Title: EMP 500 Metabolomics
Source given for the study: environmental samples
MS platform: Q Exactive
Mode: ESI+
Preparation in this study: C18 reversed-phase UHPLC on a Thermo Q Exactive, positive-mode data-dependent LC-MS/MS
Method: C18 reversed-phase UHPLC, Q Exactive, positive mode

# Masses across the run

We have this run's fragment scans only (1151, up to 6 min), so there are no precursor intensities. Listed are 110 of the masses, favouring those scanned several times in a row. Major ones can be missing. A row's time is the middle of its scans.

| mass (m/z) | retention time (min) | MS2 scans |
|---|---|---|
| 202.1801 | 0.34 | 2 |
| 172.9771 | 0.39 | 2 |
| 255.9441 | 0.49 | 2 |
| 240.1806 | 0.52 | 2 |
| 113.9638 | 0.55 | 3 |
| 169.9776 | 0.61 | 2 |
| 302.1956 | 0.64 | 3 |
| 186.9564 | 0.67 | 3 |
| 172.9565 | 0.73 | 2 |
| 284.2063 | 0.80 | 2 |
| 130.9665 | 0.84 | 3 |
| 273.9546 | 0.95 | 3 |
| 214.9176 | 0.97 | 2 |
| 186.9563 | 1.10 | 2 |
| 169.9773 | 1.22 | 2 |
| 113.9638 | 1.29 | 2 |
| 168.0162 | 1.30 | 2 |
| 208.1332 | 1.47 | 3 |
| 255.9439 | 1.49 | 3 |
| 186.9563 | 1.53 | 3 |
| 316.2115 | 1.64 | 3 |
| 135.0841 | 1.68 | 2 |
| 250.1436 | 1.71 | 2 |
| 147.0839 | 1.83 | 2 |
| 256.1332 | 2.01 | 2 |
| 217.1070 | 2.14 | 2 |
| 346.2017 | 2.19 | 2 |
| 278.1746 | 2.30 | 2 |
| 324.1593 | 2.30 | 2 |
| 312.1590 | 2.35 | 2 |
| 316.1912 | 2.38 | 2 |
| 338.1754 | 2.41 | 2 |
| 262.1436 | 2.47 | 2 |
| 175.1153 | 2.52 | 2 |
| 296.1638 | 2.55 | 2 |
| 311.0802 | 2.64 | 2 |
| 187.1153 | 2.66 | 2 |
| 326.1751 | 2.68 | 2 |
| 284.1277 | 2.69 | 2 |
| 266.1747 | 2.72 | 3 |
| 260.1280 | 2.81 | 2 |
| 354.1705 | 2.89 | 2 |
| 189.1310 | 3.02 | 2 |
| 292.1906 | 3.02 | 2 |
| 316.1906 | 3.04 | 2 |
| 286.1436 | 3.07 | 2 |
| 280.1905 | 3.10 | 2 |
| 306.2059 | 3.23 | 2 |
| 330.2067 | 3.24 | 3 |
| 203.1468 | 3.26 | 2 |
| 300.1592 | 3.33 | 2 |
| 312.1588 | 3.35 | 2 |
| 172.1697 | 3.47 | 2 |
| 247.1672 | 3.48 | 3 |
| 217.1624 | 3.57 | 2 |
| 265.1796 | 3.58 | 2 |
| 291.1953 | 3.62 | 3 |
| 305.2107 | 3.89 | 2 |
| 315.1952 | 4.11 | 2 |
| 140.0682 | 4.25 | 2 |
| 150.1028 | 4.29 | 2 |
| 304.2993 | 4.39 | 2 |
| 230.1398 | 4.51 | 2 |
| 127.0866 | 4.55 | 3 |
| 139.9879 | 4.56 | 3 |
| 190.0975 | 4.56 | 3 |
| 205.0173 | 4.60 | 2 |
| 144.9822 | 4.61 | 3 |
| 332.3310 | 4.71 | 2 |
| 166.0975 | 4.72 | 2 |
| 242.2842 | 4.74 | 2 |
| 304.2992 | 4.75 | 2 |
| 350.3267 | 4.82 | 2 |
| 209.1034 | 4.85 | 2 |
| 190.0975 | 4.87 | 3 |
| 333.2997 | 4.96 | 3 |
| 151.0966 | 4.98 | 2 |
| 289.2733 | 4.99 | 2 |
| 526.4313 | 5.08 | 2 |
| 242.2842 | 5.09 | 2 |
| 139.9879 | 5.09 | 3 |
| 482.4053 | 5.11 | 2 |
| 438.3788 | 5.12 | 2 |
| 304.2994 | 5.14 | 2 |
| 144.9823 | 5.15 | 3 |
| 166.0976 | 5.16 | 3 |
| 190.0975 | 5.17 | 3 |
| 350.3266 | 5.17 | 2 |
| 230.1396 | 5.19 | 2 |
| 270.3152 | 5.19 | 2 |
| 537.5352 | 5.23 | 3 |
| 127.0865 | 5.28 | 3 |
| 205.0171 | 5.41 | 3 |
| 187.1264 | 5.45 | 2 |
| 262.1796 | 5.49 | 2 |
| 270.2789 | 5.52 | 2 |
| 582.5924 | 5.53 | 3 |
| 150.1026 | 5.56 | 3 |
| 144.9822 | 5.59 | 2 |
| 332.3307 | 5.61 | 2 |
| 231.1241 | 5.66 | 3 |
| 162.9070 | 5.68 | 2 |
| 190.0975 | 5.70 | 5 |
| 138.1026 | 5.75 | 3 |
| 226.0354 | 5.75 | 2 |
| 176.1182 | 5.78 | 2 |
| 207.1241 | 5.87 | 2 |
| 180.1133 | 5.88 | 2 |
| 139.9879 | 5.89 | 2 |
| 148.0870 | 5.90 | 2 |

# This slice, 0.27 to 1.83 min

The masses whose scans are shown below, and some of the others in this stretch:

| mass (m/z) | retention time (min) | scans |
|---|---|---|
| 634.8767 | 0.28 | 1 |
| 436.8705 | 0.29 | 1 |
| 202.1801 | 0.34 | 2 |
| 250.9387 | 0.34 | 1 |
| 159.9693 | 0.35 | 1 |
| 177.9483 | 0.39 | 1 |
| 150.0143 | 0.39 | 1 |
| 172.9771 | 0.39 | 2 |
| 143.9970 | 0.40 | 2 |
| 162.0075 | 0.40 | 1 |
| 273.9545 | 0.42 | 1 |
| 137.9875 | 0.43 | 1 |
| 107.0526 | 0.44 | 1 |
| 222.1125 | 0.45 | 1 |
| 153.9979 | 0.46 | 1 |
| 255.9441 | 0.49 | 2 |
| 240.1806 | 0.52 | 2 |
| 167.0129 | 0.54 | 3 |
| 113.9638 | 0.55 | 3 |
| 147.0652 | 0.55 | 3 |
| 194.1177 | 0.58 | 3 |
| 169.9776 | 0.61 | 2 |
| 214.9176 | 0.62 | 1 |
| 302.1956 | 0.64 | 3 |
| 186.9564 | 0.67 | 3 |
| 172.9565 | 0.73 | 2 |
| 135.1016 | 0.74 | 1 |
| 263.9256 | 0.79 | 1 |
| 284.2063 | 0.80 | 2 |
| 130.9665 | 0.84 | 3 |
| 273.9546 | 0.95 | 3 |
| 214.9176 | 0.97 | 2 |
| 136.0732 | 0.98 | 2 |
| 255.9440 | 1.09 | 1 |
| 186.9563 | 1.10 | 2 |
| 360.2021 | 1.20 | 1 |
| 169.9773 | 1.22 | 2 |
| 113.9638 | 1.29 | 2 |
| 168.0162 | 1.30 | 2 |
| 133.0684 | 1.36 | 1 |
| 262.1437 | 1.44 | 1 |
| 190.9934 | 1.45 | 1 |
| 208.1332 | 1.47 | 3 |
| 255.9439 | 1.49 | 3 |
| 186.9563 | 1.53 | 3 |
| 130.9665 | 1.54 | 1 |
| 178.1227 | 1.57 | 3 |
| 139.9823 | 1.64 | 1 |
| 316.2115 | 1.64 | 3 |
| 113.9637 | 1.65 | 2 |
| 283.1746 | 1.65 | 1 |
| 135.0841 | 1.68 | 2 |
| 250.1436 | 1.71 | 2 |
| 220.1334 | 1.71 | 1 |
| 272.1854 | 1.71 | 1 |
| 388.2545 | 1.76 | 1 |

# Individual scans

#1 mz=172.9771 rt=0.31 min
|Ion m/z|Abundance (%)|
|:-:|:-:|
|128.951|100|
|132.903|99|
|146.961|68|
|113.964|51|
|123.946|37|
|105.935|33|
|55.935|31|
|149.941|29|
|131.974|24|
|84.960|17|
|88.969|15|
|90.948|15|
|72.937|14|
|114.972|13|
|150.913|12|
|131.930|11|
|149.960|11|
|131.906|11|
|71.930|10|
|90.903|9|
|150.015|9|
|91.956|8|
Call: Likely inorganic or metal-containing ion.

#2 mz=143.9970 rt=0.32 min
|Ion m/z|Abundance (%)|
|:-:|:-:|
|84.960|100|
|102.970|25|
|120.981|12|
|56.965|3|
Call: Likely inorganic or metal-containing ion.

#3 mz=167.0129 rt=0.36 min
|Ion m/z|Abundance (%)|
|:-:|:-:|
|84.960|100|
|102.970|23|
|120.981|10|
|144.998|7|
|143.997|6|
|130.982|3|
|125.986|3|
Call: Likely inorganic or metal-containing ion.

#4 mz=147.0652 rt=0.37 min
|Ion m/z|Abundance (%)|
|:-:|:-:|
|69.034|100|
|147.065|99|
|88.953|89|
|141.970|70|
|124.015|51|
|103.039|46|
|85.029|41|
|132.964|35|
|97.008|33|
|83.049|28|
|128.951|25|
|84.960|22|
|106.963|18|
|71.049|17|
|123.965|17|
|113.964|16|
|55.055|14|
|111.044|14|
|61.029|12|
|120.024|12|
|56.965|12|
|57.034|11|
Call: Precursor loses 2 H2O to 111.044, CH2O2 + H2O to 83.049. Composition C6H11O4+; not identified further. Much of the strong signal is not assigned to this ion.

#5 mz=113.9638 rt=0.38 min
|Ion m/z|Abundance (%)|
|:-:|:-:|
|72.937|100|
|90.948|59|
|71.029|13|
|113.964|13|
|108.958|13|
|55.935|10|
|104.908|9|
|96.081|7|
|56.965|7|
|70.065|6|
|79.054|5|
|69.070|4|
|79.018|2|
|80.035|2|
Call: Probably not a sample metabolite as such: iron adduct ion, FeC2H4NO+.

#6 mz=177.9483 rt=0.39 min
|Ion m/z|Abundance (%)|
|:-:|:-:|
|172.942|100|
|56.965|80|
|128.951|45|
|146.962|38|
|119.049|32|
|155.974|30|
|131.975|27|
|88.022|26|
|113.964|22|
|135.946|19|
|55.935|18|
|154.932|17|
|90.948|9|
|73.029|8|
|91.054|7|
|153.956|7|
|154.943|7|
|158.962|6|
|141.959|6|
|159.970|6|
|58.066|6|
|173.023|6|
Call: Likely inorganic or metal-containing ion.

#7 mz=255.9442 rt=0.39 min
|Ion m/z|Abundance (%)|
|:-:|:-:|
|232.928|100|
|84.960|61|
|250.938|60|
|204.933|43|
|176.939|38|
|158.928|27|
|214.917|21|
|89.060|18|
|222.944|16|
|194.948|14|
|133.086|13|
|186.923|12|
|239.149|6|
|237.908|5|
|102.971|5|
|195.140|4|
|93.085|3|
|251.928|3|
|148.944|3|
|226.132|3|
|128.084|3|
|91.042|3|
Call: Likely inorganic or metal-containing ion.

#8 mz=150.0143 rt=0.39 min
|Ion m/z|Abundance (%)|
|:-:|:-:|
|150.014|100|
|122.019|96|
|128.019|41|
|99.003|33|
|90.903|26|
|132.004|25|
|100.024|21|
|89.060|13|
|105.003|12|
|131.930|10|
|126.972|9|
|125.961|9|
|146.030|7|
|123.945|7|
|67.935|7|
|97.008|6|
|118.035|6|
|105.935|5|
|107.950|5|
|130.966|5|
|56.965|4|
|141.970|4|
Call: Precursor loses H2O to 132.004, CO to 122.019. Formula: undetermined. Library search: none.

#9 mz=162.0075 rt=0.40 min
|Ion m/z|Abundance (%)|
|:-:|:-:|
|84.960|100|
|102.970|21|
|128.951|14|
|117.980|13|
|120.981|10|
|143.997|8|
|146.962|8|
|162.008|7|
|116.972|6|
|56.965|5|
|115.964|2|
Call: Likely inorganic or metal-containing ion.

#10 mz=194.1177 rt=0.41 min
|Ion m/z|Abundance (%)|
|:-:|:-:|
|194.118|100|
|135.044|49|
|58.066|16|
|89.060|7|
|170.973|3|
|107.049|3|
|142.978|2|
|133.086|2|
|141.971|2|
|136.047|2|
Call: Precursor loses C3H9N to 135.044. Peaks explained: 135.044 C8H7O2+, 107.049 C7H7O+, 58.066 C3H8N+. Tentatively (4-carboxyphenyl)methyl-trimethylazanium, C[N+](C)(C)Cc1ccc(C(=O)O)cc1 (C11H16NO2, [M]+).
Candidates for C11H16NO2 [M]+, with the chance of each: (4-carboxyphenyl)methyl-trimethylazanium, C[N+](C)(C)Cc1ccc(C(=O)O)cc1: 0.56; (3-carboxyphenyl)methyl-trimethylazanium, C[N+](C)(C)Cc1cccc(C(=O)O)c1: 0.06; none of these: 0.38

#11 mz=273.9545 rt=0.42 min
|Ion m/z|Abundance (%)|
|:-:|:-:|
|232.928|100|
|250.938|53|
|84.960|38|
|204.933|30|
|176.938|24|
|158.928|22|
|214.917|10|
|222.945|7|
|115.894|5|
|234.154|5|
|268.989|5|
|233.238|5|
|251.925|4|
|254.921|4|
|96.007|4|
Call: Likely inorganic or metal-containing ion.

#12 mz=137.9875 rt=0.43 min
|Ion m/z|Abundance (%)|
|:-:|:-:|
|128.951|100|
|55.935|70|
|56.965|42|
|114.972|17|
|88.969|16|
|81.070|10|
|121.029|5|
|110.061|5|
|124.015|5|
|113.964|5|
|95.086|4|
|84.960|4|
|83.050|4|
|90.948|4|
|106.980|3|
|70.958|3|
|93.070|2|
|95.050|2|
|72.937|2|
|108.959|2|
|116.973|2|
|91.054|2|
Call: Likely inorganic or metal-containing ion.

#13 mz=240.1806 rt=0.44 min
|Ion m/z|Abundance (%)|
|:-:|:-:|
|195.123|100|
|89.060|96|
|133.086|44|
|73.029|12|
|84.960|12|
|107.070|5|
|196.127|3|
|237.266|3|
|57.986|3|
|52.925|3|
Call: Precursor loses C2H7N to 195.123. Tentatively 3,6,9,12-Tetraoxatetradecan-1-ol, CCOCCOCCOCCOCCO (C10H22O5, [M+NH4]+). Class: Organooxygen compounds.
Candidates for C10H22O5 [M+NH4]+, with the chance of each: 3,6,9,12-Tetraoxatetradecan-1-ol, CCOCCOCCOCCOCCO: 0.59; none of these: 0.41

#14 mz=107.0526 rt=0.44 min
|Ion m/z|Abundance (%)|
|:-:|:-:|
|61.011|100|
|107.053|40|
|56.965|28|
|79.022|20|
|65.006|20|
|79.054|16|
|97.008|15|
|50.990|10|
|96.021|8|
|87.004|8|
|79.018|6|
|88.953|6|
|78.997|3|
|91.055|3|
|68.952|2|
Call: Precursor loses C2H4 to 79.022, C3H6 to 65.006, C2H6O to 61.011. Ion formula probably C4H11OS+. The call may need more than this one scan.
Candidates for C4H10OS [M+H]+, with the chance of each: Diethyl sulfoxide, CCS(=O)CC: 0.23; C=[SH](=O)CCC: 0.03; none of these: 0.74

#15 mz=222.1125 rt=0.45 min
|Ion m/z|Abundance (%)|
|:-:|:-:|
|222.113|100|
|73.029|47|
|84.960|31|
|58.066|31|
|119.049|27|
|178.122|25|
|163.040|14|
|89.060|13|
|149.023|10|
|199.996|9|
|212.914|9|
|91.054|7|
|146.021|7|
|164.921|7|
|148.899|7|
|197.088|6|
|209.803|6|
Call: Precursor loses CO2 to 178.122, C3H9N to 163.040. Ion formula probably C12H16NO3+.

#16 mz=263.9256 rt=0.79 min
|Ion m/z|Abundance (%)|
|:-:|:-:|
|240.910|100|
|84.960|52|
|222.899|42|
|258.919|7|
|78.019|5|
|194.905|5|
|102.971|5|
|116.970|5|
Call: Likely inorganic or metal-containing ion.

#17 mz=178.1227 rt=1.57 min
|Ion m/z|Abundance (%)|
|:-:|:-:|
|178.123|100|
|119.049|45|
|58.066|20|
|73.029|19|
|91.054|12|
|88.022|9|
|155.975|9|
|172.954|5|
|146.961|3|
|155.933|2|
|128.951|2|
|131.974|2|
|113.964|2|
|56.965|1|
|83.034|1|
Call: Composition C11H16NO+; not identified further.
Candidates for C11H16NO [M]+, with the chance of each: trimethyl(phenacyl)azanium, C[N+](C)(C)CC(=O)c1ccccc1: 0.40; (2-formylphenyl)methyl-trimethylazanium, C[N+](C)(C)Cc1ccccc1C=O: 0.14; (3-formylphenyl)methyl-trimethylazanium, C[N+](C)(C)Cc1cccc(C=O)c1: 0.10; (4-formylphenyl)methyl-trimethylazanium, C[N+](C)(C)Cc1ccc(C=O)cc1: 0.03; none of these: 0.33

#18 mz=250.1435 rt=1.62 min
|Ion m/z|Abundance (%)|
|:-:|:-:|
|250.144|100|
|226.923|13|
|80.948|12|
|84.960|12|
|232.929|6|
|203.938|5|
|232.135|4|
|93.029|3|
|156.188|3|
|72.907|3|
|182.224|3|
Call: Composition C14H20NO3+; not identified further. This scan alone may not settle the call.

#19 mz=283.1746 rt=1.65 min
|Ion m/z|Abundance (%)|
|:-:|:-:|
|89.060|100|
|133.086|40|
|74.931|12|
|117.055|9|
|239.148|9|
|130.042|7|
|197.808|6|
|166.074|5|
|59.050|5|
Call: Composition C12H27O7+; not identified further. Possibly formed in the source.

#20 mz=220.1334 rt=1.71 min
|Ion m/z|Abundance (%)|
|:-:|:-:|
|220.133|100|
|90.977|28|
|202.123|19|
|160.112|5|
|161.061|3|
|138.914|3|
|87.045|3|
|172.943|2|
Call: Precursor loses H2O to 202.123, C3H9N to 161.061, C2H4O2 to 160.112. Ion formula probably C13H18NO2+.

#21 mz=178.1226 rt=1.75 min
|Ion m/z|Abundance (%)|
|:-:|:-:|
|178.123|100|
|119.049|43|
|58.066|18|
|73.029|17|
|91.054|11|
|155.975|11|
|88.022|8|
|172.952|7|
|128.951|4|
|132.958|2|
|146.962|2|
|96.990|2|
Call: Assigned ions: 119.049 C8H7O+, 58.066 C3H8N+. Composition C11H16NO+; not identified further.
Candidates for C11H16NO [M]+, with the chance of each: trimethyl(phenacyl)azanium, C[N+](C)(C)CC(=O)c1ccccc1: 0.40; (2-formylphenyl)methyl-trimethylazanium, C[N+](C)(C)Cc1ccccc1C=O: 0.14; (3-formylphenyl)methyl-trimethylazanium, C[N+](C)(C)Cc1cccc(C=O)c1: 0.10; (4-formylphenyl)methyl-trimethylazanium, C[N+](C)(C)Cc1ccc(C=O)cc1: 0.03; none of these: 0.33

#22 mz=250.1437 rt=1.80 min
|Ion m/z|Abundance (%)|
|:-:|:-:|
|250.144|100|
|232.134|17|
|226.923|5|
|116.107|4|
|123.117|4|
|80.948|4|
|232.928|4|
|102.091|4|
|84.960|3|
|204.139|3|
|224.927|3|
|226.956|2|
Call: Composition C14H20NO3+; not identified further.

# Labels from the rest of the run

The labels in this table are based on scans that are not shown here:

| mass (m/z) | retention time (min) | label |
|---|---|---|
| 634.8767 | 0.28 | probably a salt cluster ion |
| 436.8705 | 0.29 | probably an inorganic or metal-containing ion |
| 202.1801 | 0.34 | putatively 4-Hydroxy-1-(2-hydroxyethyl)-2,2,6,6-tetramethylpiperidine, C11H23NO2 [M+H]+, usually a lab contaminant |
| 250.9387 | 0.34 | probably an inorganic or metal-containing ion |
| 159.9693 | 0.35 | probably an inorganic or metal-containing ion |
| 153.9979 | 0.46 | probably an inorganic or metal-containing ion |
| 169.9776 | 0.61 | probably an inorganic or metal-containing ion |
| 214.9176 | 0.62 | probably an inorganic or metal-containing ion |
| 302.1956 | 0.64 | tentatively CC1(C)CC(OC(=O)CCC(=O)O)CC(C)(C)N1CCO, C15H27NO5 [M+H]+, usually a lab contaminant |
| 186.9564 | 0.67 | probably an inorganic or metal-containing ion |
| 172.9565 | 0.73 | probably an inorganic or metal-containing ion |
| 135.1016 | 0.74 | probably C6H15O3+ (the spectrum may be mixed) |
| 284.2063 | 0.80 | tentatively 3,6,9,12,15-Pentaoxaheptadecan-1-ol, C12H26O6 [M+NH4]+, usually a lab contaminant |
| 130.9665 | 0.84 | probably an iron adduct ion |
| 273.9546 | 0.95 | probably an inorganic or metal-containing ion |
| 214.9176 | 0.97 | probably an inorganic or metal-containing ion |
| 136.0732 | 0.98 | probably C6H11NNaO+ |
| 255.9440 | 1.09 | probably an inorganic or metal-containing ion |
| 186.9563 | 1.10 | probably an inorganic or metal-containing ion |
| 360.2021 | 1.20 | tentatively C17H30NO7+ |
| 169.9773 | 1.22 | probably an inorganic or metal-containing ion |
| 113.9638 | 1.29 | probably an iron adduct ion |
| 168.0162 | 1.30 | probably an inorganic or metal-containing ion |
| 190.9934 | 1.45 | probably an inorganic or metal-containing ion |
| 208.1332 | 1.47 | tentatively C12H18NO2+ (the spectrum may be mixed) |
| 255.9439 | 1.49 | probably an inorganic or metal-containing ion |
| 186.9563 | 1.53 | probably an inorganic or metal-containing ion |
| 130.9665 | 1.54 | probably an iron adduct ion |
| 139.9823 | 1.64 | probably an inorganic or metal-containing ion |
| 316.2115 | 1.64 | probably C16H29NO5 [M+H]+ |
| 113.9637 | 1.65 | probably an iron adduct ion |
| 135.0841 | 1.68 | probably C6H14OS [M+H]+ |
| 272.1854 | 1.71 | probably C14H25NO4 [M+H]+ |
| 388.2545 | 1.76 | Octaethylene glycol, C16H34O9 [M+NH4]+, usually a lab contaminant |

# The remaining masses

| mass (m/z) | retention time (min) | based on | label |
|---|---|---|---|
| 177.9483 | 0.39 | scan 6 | probably an inorganic or metal-containing ion |
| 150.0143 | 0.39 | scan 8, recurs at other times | unknown (perhaps background, or a peak's tail) |
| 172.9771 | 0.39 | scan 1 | probably an inorganic or metal-containing ion |
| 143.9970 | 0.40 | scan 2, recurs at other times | probably an inorganic or metal-containing ion (perhaps background, or a peak's tail) |
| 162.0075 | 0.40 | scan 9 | probably an inorganic or metal-containing ion |
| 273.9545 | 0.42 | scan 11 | probably an inorganic or metal-containing ion |
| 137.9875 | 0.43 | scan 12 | probably an inorganic or metal-containing ion |
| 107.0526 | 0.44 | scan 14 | tentatively C4H11OS+ |
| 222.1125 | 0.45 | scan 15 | tentatively C12H16NO3+ |
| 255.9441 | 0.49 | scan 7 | probably an inorganic or metal-containing ion |
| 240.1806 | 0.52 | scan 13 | tentatively 3,6,9,12-Tetraoxatetradecan-1-ol, C10H22O5 [M+NH4]+, usually a lab contaminant |
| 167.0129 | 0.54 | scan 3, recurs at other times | probably an inorganic or metal-containing ion (perhaps background, or a peak's tail) |
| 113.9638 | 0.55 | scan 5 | probably an iron adduct ion |
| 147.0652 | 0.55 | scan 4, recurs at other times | probably C6H11O4+ (the spectrum may be mixed) (perhaps background, or a peak's tail) |
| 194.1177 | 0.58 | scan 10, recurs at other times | tentatively (4-carboxyphenyl)methyl-trimethylazanium, C11H16NO2 [M]+, usually a lab contaminant (perhaps background, or a peak's tail) |
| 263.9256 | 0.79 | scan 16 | probably an inorganic or metal-containing ion |
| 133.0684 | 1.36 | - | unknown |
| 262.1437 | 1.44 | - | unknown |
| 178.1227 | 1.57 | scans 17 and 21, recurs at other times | C11H16NO+ (perhaps background, or a peak's tail) |
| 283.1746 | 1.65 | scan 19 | C12H27O7+ |
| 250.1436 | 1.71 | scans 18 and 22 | probably C14H20NO3+ |
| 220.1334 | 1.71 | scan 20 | tentatively C13H18NO2+ |